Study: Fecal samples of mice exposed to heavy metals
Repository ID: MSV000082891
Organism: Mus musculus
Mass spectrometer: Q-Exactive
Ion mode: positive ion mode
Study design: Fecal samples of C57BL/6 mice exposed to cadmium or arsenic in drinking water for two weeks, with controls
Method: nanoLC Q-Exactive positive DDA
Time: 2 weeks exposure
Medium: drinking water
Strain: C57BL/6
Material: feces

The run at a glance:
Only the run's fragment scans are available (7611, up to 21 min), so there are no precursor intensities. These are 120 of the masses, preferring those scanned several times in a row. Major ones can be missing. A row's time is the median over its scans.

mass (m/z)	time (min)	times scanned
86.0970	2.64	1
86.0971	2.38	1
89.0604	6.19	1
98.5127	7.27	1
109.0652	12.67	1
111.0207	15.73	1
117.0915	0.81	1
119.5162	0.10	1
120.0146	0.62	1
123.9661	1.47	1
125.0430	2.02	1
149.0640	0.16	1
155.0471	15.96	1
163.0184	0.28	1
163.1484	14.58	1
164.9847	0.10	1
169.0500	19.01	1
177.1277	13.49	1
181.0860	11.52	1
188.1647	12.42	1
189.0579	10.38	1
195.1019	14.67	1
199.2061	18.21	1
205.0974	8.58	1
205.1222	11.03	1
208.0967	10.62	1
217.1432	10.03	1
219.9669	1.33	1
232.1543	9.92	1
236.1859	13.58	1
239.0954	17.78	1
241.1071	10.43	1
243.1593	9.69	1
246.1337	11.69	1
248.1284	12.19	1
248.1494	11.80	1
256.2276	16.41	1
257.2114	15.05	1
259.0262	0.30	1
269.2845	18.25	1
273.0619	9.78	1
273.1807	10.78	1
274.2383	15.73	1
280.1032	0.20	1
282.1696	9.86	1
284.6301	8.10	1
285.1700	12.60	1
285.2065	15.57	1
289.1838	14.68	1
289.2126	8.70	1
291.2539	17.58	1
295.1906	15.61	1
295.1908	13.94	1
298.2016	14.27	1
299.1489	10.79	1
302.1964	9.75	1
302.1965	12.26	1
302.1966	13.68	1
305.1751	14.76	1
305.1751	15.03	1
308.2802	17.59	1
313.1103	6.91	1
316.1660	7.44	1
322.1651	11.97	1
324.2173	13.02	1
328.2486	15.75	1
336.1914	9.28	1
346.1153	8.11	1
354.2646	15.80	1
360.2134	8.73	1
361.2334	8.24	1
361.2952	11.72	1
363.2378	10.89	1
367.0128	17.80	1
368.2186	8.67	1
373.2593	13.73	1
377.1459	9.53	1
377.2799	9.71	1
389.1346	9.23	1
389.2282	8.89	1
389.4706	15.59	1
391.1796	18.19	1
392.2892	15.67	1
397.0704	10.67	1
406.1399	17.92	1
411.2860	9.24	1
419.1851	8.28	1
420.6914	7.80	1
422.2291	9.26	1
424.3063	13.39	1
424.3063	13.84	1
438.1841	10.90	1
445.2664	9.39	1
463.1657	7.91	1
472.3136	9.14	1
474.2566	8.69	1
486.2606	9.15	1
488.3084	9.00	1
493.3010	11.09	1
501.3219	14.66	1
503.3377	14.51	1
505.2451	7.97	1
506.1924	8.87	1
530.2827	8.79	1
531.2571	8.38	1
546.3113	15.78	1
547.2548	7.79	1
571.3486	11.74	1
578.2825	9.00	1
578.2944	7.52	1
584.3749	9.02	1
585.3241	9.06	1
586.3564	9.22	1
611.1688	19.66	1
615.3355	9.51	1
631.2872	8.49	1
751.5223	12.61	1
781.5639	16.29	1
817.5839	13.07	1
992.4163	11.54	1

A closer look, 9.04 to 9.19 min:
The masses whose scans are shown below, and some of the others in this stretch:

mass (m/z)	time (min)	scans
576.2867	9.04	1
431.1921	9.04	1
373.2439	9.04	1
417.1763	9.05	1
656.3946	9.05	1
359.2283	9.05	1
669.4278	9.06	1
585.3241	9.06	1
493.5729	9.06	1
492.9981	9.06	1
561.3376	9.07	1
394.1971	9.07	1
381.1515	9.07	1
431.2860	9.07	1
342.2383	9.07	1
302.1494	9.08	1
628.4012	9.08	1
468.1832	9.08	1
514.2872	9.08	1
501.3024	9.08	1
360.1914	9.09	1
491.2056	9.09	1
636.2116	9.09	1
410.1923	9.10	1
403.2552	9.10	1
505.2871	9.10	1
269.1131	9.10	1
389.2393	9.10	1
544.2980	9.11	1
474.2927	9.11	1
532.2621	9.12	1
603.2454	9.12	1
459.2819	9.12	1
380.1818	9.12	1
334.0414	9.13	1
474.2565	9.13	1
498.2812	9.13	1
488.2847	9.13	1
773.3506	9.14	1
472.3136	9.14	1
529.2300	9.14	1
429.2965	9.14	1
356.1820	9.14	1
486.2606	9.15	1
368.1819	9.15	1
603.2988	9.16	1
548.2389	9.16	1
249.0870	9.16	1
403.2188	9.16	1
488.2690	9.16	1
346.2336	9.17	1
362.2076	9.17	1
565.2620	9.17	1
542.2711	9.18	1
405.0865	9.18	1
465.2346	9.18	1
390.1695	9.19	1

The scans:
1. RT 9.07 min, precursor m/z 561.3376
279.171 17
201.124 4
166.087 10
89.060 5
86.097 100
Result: By mass alone: 86.097 C5H12N+. Commonly read as 86.097 (leucine or isoleucine immonium), though other structures fit. Formula candidates: C27H49N2O10+ 0.14. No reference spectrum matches.

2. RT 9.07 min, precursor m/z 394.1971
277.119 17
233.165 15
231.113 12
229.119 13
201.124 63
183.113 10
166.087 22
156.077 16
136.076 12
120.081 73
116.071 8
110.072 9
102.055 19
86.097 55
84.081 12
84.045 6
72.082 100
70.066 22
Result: Tentatively Val-Glu-Phe, CC(C)C(N)C(=O)NC(CCC(=O)O)C(=O)NC(Cc1ccccc1)C(=O)O or a related isomer (C19H27N3O6, [M+H]+). Confidence 0.69.
Peaks:
- m/z 277.119 C14H17N2O4+ loss of C5H11NO2
- m/z 233.165 C14H21N2O+ loss of C5H7NO5
- m/z 231.113 C13H15N2O2+ loss of C6H13NO4
- m/z 229.119 C10H17N2O4+ loss of C9H11NO2
- m/z 201.124 C9H17N2O3+ loss of C10H11NO3
- m/z 183.113 C9H15N2O2+
- m/z 166.087 C9H12NO2+
- m/z 156.077 C6H10N3O2+
- m/z 136.076 C8H10NO+
- m/z 120.081 C8H10N+
- m/z 116.071 C5H10NO2+
- m/z 110.072 C5H8N3+
- m/z 102.055 C4H8NO2+
- m/z 86.097 C5H12N+
- m/z 84.081 C5H10N+
- m/z 84.045 C4H6NO+
- m/z 72.082 C4H10N+
- m/z 70.066 C4H8N+

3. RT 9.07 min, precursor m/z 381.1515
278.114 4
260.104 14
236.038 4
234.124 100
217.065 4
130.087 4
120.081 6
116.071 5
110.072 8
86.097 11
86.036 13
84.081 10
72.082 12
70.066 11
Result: By mass alone: 120.081 C8H10N+, 110.072 C5H8N3+, 86.097 C5H12N+, 84.081 C5H10N+, 72.082 C4H10N+, 70.066 C4H8N+. No formula scored well. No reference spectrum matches.

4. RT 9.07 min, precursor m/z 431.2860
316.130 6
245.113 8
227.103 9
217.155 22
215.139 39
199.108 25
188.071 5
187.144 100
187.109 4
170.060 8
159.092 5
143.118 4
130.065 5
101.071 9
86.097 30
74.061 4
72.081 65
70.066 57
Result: Ion formula probably C20H39N4O6+. Confidence 0.56.
Peaks:
- m/z 245.113 C10H17N2O5+ loss of C10H22N2O
- m/z 227.103 C10H15N2O4+
- m/z 217.155 C10H21N2O3+
- m/z 215.139 C10H19N2O3+
- m/z 199.108 C9H15N2O3+
- m/z 188.071 C11H10NO2+
- m/z 187.144 C9H19N2O2+
- m/z 187.109 C8H15N2O3+
- m/z 170.060 C11H8NO+
- m/z 159.092 C10H11N2+
- m/z 143.118 C7H15N2O+
- m/z 130.065 C9H8N+
- m/z 101.071 C4H9N2O+
- m/z 86.097 C5H12N+
- m/z 72.081 C4H10N+
- m/z 70.066 C4H8N+

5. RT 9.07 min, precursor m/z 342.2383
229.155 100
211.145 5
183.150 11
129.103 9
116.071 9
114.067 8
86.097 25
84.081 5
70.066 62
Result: [M+H]+ of diprotin A (C17H31N3O4); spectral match. CCC(C)C(N)C(=O)N1CCCC1C(=O)NC(C(=O)O)C(C)CC A positional isomer or stereoisomer could give the same spectrum.
Peaks:
- m/z 229.155 C11H21N2O3+ loss of C6H11NO
- m/z 211.145 C11H19N2O2+ loss of C6H13NO2
- m/z 183.150 C10H19N2O+ loss of C7H13NO3
- m/z 129.103 C6H13N2O+
- m/z 116.071 C5H10NO2+
- m/z 86.097 C5H12N+
- m/z 84.081 C5H10N+
- m/z 70.066 C4H8N+

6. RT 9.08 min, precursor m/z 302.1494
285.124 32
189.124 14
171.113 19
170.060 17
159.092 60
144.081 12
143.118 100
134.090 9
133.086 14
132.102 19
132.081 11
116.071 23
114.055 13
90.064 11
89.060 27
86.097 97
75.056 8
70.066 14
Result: [M+H]+ of C16H19N3O3; probably trp-pro, NC(Cc1c[nH]c2ccccc12)C(=O)N1CCCC1C(=O)O or a near isomer. Confidence 0.77. Likely class: Carboxylic acids and derivatives.
Peaks:
- m/z 285.124 C16H17N2O3+ loss of NH3
- m/z 171.113 C8H15N2O2+ loss of C8H5NO
- m/z 170.060 C11H8NO+ loss of C5H12N2O2
- m/z 159.092 C10H11N2+ loss of C6H9NO3
- m/z 144.081 C10H10N+ loss of C6H10N2O3
- m/z 143.118 C7H15N2O+ loss of C9H5NO2
- m/z 132.102 C6H14NO2+ loss of C10H6N2O
- m/z 132.081 C9H10N+ loss of C7H10N2O3
- m/z 116.071 C5H10NO2+ loss of C11H10N2O
- m/z 114.055 C5H8NO2+ loss of C11H12N2O
- m/z 86.097 C5H12N+
- m/z 75.056 C2H7N2O+
- m/z 70.066 C4H8N+

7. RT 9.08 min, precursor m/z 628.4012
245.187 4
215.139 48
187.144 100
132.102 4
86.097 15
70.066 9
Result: By mass alone: 86.097 C5H12N+, 70.066 C4H8N+. Commonly read as 86.097 (leucine or isoleucine immonium), though other structures fit. No formula scored well. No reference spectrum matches.

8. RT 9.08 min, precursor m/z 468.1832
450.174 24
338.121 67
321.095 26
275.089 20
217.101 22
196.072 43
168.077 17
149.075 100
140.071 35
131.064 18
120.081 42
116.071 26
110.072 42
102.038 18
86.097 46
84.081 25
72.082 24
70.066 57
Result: Precursor loses H2O to 450.174. By mass alone: 168.077 C7H10N3O2+, 120.081 C8H10N+, 116.071 C5H10NO2+, 110.072 C5H8N3+, 86.097 C5H12N+, 84.081 C5H10N+, 72.082 C4H10N+, 70.066 C4H8N+. Commonly read as 120.081 (phenylalanine immonium), 110.072 (histidine immonium), 86.097 (leucine or isoleucine immonium), though other structures fit. No formula scored well. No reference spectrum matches.

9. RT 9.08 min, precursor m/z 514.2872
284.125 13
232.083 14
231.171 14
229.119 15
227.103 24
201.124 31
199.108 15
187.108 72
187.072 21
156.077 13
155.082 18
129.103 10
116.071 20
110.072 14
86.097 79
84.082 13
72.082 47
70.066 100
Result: Ion formula probably C23H40N5O8+. Confidence 0.69.
Peaks:
- m/z 284.125 C12H18N3O5+
- m/z 231.171 C11H23N2O3+
- m/z 229.119 C10H17N2O4+
- m/z 227.103 C10H15N2O4+
- m/z 201.124 C9H17N2O3+
- m/z 199.108 C9H15N2O3+
- m/z 187.108 C8H15N2O3+
- m/z 187.072 C7H11N2O4+
- m/z 156.077 C6H10N3O2+
- m/z 155.082 C7H11N2O2+
- m/z 129.103 C6H13N2O+
- m/z 116.071 C5H10NO2+
- m/z 110.072 C5H8N3+
- m/z 86.097 C5H12N+
- m/z 84.082 C5H10N+
- m/z 72.082 C4H10N+
- m/z 70.066 C4H8N+

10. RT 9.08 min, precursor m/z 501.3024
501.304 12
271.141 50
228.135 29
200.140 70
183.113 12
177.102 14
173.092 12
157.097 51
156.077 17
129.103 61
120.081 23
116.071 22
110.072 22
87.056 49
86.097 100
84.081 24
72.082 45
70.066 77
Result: Ion formula probably C22H41N6O7+. This scan alone may not settle the call. Confidence 0.68.
Peaks:
- m/z 501.304 precursor
- m/z 271.141 C11H19N4O4+
- m/z 228.135 C10H18N3O3+
- m/z 200.140 C9H18N3O2+
- m/z 183.113 C9H15N2O2+
- m/z 177.102 C10H13N2O+
- m/z 173.092 C7H13N2O3+
- m/z 157.097 C7H13N2O2+
- m/z 156.077 C6H10N3O2+
- m/z 129.103 C6H13N2O+
- m/z 120.081 C8H10N+
- m/z 116.071 C5H10NO2+
- m/z 110.072 C5H8N3+
- m/z 87.056 C3H7N2O+
- m/z 86.097 C5H12N+
- m/z 84.081 C5H10N+
- m/z 72.082 C4H10N+
- m/z 70.066 C4H8N+

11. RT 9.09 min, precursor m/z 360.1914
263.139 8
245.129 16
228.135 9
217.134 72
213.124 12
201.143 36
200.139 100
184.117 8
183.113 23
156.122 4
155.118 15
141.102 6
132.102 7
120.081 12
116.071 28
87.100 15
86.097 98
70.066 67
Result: Tentatively Phe-Pro-Pro, NC(Cc1ccccc1)C(=O)N1CCCC1C(=O)N1CCCC1C(=O)O or a related isomer (C19H25N3O4, [M+H]+). This scan alone may not settle the call. Confidence 0.69.
Peaks:
- m/z 263.139 C14H19N2O3+ loss of C5H7NO
- m/z 245.129 C14H17N2O2+ loss of C5H9NO2
- m/z 228.135 C10H18N3O3+ loss of C9H8O
- m/z 217.134 C13H17N2O+ loss of C6H9NO3
- m/z 213.124 C10H17N2O3+ loss of C9H9NO
- m/z 200.139 C9H18N3O2+ loss of C10H8O2
- m/z 183.113 C9H15N2O2+ loss of C10H11NO2
- m/z 155.118 C8H15N2O+
- m/z 141.102 C7H13N2O+
- m/z 132.102 C6H14NO2+
- m/z 120.081 C8H10N+
- m/z 116.071 C5H10NO2+
- m/z 86.097 C5H12N+
- m/z 70.066 C4H8N+

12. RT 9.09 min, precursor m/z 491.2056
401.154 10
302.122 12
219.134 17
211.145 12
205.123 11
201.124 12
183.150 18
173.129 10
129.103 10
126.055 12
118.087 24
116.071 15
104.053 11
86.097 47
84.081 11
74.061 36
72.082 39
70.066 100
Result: By mass alone: 118.087 C5H12NO2+, 116.071 C5H10NO2+, 86.097 C5H12N+, 84.081 C5H10N+, 74.061 C3H8NO+, 72.082 C4H10N+, 70.066 C4H8N+. Commonly read as 86.097 (leucine or isoleucine immonium), 70.066 (proline immonium), though other structures fit. No formula scored well. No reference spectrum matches.

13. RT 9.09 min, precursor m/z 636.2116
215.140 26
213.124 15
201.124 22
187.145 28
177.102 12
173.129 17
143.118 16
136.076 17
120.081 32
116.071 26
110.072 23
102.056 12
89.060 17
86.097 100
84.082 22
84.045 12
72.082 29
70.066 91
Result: By mass alone: 120.081 C8H10N+, 116.071 C5H10NO2+, 110.072 C5H8N3+, 102.056 C4H8NO2+, 89.060 C4H9O2+, 86.097 C5H12N+, 84.082 C5H10N+, 84.045 C4H6NO+, 72.082 C4H10N+, 70.066 C4H8N+. Commonly read as 120.081 (phenylalanine immonium), 110.072 (histidine immonium), 89.060 (polyethylene glycol unit), though other structures fit. No formula scored well. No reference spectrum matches.

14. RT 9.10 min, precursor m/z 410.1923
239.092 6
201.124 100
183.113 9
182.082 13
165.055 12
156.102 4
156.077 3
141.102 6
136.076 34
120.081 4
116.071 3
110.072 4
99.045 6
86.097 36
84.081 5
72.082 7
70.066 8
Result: Tentatively Asp-Ile-Tyr, CCC(C)C(NC(=O)C(N)CC(=O)O)C(=O)NC(Cc1ccc(O)cc1)C(=O)O or a related isomer (C19H27N3O7, [M+H]+). Confidence 0.52. Likely class: Polypeptides.
Peaks:
- m/z 239.092 C12H15O5+ loss of C7H13N3O2
- m/z 201.124 C9H17N2O3+
- m/z 183.113 C9H15N2O2+
- m/z 182.082 C9H12NO3+
- m/z 165.055 C9H9O3+
- m/z 156.102 C8H14NO2+
- m/z 141.102 C7H13N2O+
- m/z 136.076 C8H10NO+
- m/z 120.081 C8H10N+
- m/z 99.045 C5H7O2+
- m/z 86.097 C5H12N+
- m/z 84.081 C5H10N+
- m/z 72.082 C4H10N+
- m/z 70.066 C4H8N+
Chance of each structure for C19H27N3O7 [M+H]+:
- Asp-Ile-Tyr, CCC(C)C(NC(=O)C(N)CC(=O)O)C(=O)NC(Cc1ccc(O)cc1)C(=O)O: 32%
- Asp-Leu-Tyr, CC(C)CC(NC(=O)C(N)CC(=O)O)C(=O)NC(Cc1ccc(O)cc1)C(=O)O: 8%
- other: 60%

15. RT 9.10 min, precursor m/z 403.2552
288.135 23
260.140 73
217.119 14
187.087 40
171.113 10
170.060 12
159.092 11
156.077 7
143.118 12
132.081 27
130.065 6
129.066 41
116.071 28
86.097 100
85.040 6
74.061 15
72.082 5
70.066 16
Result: Likely formula C18H34N4O6 ([M+H]+, ion C18H35N4O6+). This scan alone may not settle the call. Confidence 0.82.
Peaks:
- m/z 217.119 C9H17N2O4+ loss of C9H18N2O2
- m/z 187.087 C11H11N2O+
- m/z 171.113 C8H15N2O2+
- m/z 170.060 C11H8NO+
- m/z 159.092 C10H11N2+
- m/z 156.077 C6H10N3O2+
- m/z 143.118 C7H15N2O+
- m/z 132.081 C9H10N+
- m/z 130.065 C9H8N+
- m/z 129.066 C5H9N2O2+
- m/z 116.071 C5H10NO2+
- m/z 86.097 C5H12N+
- m/z 85.040 C3H5N2O+
- m/z 74.061 C3H8NO+
- m/z 72.082 C4H10N+
- m/z 70.066 C4H8N+

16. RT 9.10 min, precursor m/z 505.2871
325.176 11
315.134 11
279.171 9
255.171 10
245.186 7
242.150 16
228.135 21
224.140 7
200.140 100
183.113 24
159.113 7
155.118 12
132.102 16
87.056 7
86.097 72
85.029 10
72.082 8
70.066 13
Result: By mass alone: 87.056 C3H7N2O+, 86.097 C5H12N+, 85.029 C4H5O2+, 72.082 C4H10N+, 70.066 C4H8N+. Commonly read as 86.097 (leucine or isoleucine immonium), though other structures fit. Formula candidates: C22H41N4O9+ 0.11. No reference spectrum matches.

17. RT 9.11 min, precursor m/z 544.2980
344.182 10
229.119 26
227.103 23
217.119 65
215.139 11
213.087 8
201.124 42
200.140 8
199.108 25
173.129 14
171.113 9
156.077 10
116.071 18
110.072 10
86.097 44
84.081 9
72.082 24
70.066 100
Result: Ion formula probably C24H42N5O9+. Confidence 0.78.
Peaks:
- m/z 344.182 C15H26N3O6+
- m/z 229.119 C10H17N2O4+
- m/z 227.103 C10H15N2O4+
- m/z 217.119 C9H17N2O4+
- m/z 215.139 C10H19N2O3+
- m/z 213.087 C9H13N2O4+
- m/z 201.124 C9H17N2O3+
- m/z 200.140 C9H18N3O2+
- m/z 199.108 C9H15N2O3+
- m/z 173.129 C8H17N2O2+
- m/z 171.113 C8H15N2O2+
- m/z 156.077 C6H10N3O2+
- m/z 116.071 C5H10NO2+
- m/z 110.072 C5H8N3+
- m/z 86.097 C5H12N+
- m/z 84.081 C5H10N+
- m/z 72.082 C4H10N+
- m/z 70.066 C4H8N+

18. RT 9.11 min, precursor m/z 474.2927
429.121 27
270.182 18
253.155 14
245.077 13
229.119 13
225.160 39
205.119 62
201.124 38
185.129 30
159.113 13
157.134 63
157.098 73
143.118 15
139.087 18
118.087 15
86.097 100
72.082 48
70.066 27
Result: Likely formula C21H39N5O7 ([M+H]+, ion C21H40N5O7+). Confidence 0.82.
Peaks:
- m/z 270.182 C13H24N3O3+
- m/z 253.155 C13H21N2O3+
- m/z 245.077 C9H13N2O6+
- m/z 229.119 C10H17N2O4+
- m/z 225.160 C12H21N2O2+
- m/z 205.119 C8H17N2O4+
- m/z 201.124 C9H17N2O3+
- m/z 185.129 C9H17N2O2+
- m/z 159.113 C7H15N2O2+
- m/z 157.134 C8H17N2O+
- m/z 157.098 C7H13N2O2+
- m/z 143.118 C7H15N2O+
- m/z 139.087 C7H11N2O+
- m/z 118.087 C5H12NO2+
- m/z 86.097 C5H12N+
- m/z 72.082 C4H10N+
- m/z 70.066 C4H8N+

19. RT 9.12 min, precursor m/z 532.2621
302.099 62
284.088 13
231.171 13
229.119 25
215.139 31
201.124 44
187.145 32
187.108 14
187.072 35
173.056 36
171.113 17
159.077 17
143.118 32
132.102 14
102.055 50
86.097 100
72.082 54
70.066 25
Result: Likely formula C22H37N5O10 ([M+H]+, ion C22H38N5O10+). Confidence 0.99.
Peaks:
- m/z 302.099 C11H16N3O7+
- m/z 284.088 C11H14N3O6+
- m/z 231.171 C11H23N2O3+
- m/z 229.119 C10H17N2O4+
- m/z 215.139 C10H19N2O3+
- m/z 201.124 C9H17N2O3+
- m/z 187.145 C9H19N2O2+
- m/z 187.108 C8H15N2O3+
- m/z 187.072 C7H11N2O4+
- m/z 173.056 C6H9N2O4+
- m/z 171.113 C8H15N2O2+
- m/z 159.077 C6H11N2O3+
- m/z 143.118 C7H15N2O+
- m/z 132.102 C6H14NO2+
- m/z 102.055 C4H8NO2+
- m/z 86.097 C5H12N+
- m/z 72.082 C4H10N+
- m/z 70.066 C4H8N+

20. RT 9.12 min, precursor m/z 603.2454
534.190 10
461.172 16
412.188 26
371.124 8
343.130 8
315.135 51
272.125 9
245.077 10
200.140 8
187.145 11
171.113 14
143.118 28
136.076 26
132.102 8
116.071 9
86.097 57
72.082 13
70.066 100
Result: Likely formula C32H34N4O8 ([M+H]+, ion C32H35N4O8+). Confidence 0.95. Likely class: Carboxylic acids and derivatives.
Peaks:
- m/z 534.190 C28H28N3O8+ loss of C4H7N
- m/z 461.172 C26H25N2O6+ loss of C6H10N2O2
- m/z 412.188 C22H26N3O5+ loss of C10H9NO3
- m/z 371.124 C19H19N2O6+
- m/z 343.130 C18H19N2O5+
- m/z 315.135 C17H19N2O4+
- m/z 272.125 C11H18N3O5+
- m/z 245.077 C9H13N2O6+
- m/z 200.140 C9H18N3O2+
- m/z 187.145 C9H19N2O2+
- m/z 171.113 C8H15N2O2+
- m/z 143.118 C7H15N2O+
- m/z 136.076 C8H10NO+
- m/z 132.102 C6H14NO2+
- m/z 116.071 C5H10NO2+
- m/z 86.097 C5H12N+
- m/z 72.082 C4H10N+
- m/z 70.066 C4H8N+

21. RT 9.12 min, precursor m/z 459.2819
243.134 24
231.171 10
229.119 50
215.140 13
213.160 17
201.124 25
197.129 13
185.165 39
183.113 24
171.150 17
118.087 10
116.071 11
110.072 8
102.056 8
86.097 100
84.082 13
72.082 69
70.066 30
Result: Composition C21H39N4O7+; not identified further. Confidence 1.00. Likely class: Polypeptides.
Peaks:
- m/z 243.134 C11H19N2O4+
- m/z 231.171 C11H23N2O3+
- m/z 229.119 C10H17N2O4+
- m/z 215.140 C10H19N2O3+
- m/z 213.160 C11H21N2O2+
- m/z 201.124 C9H17N2O3+
- m/z 197.129 C10H17N2O2+
- m/z 185.165 C10H21N2O+
- m/z 183.113 C9H15N2O2+
- m/z 171.150 C9H19N2O+
- m/z 118.087 C5H12NO2+
- m/z 116.071 C5H10NO2+
- m/z 110.072 C5H8N3+
- m/z 102.056 C4H8NO2+
- m/z 86.097 C5H12N+
- m/z 84.082 C5H10N+
- m/z 72.082 C4H10N+
- m/z 70.066 C4H8N+

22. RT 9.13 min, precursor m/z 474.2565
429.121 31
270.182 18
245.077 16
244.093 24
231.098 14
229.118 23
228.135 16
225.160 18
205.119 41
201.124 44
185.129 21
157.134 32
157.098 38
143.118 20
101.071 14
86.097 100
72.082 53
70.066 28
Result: Likely formula C20H35N5O8 ([M+H]+, ion C20H36N5O8+). This scan alone may not settle the call. Confidence 0.72.
Peaks:
- m/z 270.182 C13H24N3O3+
- m/z 244.093 C9H14N3O5+
- m/z 231.098 C9H15N2O5+
- m/z 228.135 C10H18N3O3+
- m/z 225.160 C12H21N2O2+
- m/z 205.119 C8H17N2O4+
- m/z 201.124 C9H17N2O3+
- m/z 185.129 C9H17N2O2+
- m/z 157.134 C8H17N2O+
- m/z 157.098 C7H13N2O2+
- m/z 143.118 C7H15N2O+
- m/z 101.071 C4H9N2O+
- m/z 86.097 C5H12N+
- m/z 72.082 C4H10N+
- m/z 70.066 C4H8N+

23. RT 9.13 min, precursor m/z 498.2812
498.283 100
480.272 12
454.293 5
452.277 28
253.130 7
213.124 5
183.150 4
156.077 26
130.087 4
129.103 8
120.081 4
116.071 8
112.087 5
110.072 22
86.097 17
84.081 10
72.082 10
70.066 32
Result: Precursor loses H2O to 480.272, CO2 to 454.293, CH2O2 to 452.277. Formula candidates: C24H40N3O8+ 0.68. The first would be C24H39N3O8 as [M+H]+. Assuming C24H40N3O8+: fragments: 480.272 C24H38N3O7+, 454.293 C23H40N3O6+, 452.277 C23H38N3O6+, 253.130 C10H21O7+, 213.124 C10H17N2O3+, 183.150 C10H19N2O+, 156.077 C6H10N3O2+, 130.087 C6H12NO2+, 129.103 C6H13N2O+, 120.081 C8H10N+, 116.071 C5H10NO2+, 112.087 C5H10N3+, 110.072 C5H8N3+, 86.097 C5H12N+, 84.081 C5H10N+, 72.082 C4H10N+, 70.066 C4H8N+. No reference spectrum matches.

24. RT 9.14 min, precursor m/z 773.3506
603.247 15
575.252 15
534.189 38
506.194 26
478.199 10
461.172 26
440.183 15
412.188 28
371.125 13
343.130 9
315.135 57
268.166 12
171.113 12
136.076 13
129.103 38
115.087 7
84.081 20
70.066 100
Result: Likely formula C40H48N6O10 ([M+H]+, ion C40H49N6O10+). Confidence 0.93.
Peaks:
- m/z 534.189 C28H28N3O8+
- m/z 506.194 C27H28N3O7+
- m/z 478.199 C26H28N3O6+
- m/z 440.183 C23H26N3O6+
- m/z 412.188 C22H26N3O5+
- m/z 371.125 C19H19N2O6+
- m/z 343.130 C18H19N2O5+
- m/z 315.135 C17H19N2O4+
- m/z 268.166 C13H22N3O3+
- m/z 171.113 C8H15N2O2+
- m/z 136.076 C8H10NO+
- m/z 129.103 C6H13N2O+
- m/z 115.087 C5H11N2O+
- m/z 84.081 C5H10N+
- m/z 70.066 C4H8N+

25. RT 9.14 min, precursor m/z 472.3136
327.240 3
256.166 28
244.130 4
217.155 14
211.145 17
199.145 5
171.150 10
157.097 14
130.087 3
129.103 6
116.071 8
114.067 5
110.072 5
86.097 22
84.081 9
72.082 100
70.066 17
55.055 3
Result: Likely formula C22H41N5O6 ([M+H]+, ion C22H42N5O6+). Confidence 0.98. Likely class: Polypeptides.
Peaks:
- m/z 256.166 C12H22N3O3+
- m/z 217.155 C10H21N2O3+
- m/z 211.145 C11H19N2O2+
- m/z 199.145 C10H19N2O2+
- m/z 171.150 C9H19N2O+
- m/z 157.097 C7H13N2O2+
- m/z 129.103 C6H13N2O+
- m/z 116.071 C5H10NO2+
- m/z 114.067 C4H8N3O+
- m/z 110.072 C5H8N3+
- m/z 86.097 C5H12N+
- m/z 84.081 C5H10N+
- m/z 72.082 C4H10N+
- m/z 70.066 C4H8N+

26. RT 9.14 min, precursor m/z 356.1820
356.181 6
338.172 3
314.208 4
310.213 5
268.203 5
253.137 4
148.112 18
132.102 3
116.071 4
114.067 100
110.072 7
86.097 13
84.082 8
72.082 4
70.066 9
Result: Composition C16H26N3O6+; not identified further. This scan alone may not settle the call. Confidence 0.96.
Peaks:
- m/z 356.181 precursor
- m/z 268.203 C14H26N3O2+ loss of C2O4
- m/z 148.112 C10H14N+
- m/z 114.067 C4H8N3O+
- m/z 110.072 C5H8N3+
- m/z 86.097 C5H12N+
- m/z 84.082 C5H10N+
- m/z 70.066 C4H8N+

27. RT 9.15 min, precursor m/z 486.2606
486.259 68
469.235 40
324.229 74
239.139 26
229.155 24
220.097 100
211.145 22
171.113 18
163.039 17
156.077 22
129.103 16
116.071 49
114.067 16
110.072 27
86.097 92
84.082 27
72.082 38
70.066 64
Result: Likely formula C26H35N3O6 ([M+H]+, ion C26H36N3O6+). Confidence 0.98.
Peaks:
- m/z 486.259 precursor
- m/z 469.235 C26H33N2O6+ loss of NH3
- m/z 324.229 C17H30N3O3+ loss of C9H6O3
- m/z 239.139 C12H19N2O3+
- m/z 229.155 C11H21N2O3+
- m/z 220.097 C12H14NO3+
- m/z 211.145 C11H19N2O2+
- m/z 171.113 C8H15N2O2+
- m/z 163.039 C9H7O3+
- m/z 156.077 C6H10N3O2+
- m/z 129.103 C6H13N2O+
- m/z 116.071 C5H10NO2+
- m/z 114.067 C4H8N3O+
- m/z 110.072 C5H8N3+
- m/z 86.097 C5H12N+
- m/z 84.082 C5H10N+
- m/z 72.082 C4H10N+
- m/z 70.066 C4H8N+

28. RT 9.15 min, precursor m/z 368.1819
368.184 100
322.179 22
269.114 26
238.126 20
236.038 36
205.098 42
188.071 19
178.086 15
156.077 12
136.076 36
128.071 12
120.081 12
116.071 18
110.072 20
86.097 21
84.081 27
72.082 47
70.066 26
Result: Likely formula C17H25N3O6 ([M+H]+, ion C17H26N3O6+). Confidence 0.95.
Peaks:
- m/z 368.184 precursor
- m/z 322.179 C16H24N3O4+ loss of CH2O2
- m/z 269.114 C12H17N2O5+ loss of C5H9NO
- m/z 205.098 C11H13N2O2+ loss of C6H13NO4
- m/z 188.071 C11H10NO2+ loss of C6H16N2O4
- m/z 178.086 C10H12NO2+ loss of C7H14N2O4
- m/z 156.077 C6H10N3O2+
- m/z 136.076 C8H10NO+
- m/z 128.071 C6H10NO2+
- m/z 120.081 C8H10N+
- m/z 116.071 C5H10NO2+
- m/z 110.072 C5H8N3+
- m/z 86.097 C5H12N+
- m/z 84.081 C5H10N+
- m/z 72.082 C4H10N+
- m/z 70.066 C4H8N+

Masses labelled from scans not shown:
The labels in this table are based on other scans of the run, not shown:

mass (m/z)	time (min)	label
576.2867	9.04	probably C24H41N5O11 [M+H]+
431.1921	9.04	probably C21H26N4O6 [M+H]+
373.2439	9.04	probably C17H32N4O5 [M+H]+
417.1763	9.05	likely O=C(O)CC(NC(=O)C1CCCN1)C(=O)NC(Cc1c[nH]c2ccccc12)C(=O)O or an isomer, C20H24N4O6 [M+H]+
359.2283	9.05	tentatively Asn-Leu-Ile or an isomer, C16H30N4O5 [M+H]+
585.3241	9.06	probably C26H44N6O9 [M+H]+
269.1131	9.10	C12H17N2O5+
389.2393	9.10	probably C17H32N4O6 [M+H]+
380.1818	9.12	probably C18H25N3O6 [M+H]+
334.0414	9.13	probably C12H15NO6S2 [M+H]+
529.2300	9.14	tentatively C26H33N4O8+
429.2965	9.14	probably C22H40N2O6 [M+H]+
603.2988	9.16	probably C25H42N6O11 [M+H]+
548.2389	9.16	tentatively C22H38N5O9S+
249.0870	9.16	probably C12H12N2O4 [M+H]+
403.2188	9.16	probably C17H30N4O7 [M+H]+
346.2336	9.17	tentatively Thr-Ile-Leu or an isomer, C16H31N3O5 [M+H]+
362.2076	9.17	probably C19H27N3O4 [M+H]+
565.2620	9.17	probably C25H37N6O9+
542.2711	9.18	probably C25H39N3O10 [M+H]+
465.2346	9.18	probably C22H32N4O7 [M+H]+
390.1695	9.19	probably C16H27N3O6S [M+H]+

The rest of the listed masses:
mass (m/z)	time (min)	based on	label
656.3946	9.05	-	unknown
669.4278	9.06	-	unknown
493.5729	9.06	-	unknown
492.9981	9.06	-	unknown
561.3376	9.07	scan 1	unknown
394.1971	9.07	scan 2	tentatively Val-Glu-Phe or an isomer, C19H27N3O6 [M+H]+
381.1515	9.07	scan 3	unknown
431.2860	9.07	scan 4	tentatively C20H39N4O6+
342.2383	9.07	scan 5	putatively diprotin A or an isomer, C17H31N3O4 [M+H]+
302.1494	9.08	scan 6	likely trp-pro or an isomer, C16H19N3O3 [M+H]+
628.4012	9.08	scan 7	unknown
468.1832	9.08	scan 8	unknown
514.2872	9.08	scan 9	tentatively C23H40N5O8+
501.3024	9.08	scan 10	tentatively C22H41N6O7+
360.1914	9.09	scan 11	tentatively Phe-Pro-Pro or an isomer, C19H25N3O4 [M+H]+
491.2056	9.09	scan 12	unknown
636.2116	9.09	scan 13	unknown
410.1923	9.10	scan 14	tentatively Asp-Ile-Tyr or an isomer, C19H27N3O7 [M+H]+
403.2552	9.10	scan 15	probably C18H34N4O6 [M+H]+
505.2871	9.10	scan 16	unknown
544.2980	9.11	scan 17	tentatively C24H42N5O9+
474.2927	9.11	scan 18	probably C21H39N5O7 [M+H]+
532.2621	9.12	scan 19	probably C22H37N5O10 [M+H]+
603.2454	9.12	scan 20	probably C32H34N4O8 [M+H]+
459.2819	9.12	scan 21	C21H39N4O7+
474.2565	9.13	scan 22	probably C20H35N5O8 [M+H]+
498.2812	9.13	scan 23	unknown
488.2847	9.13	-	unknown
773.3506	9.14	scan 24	probably C40H48N6O10 [M+H]+
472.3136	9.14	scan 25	probably C22H41N5O6 [M+H]+
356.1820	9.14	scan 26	probably C16H26N3O6+
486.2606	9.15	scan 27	probably C26H35N3O6 [M+H]+
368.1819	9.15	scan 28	probably C17H25N3O6 [M+H]+
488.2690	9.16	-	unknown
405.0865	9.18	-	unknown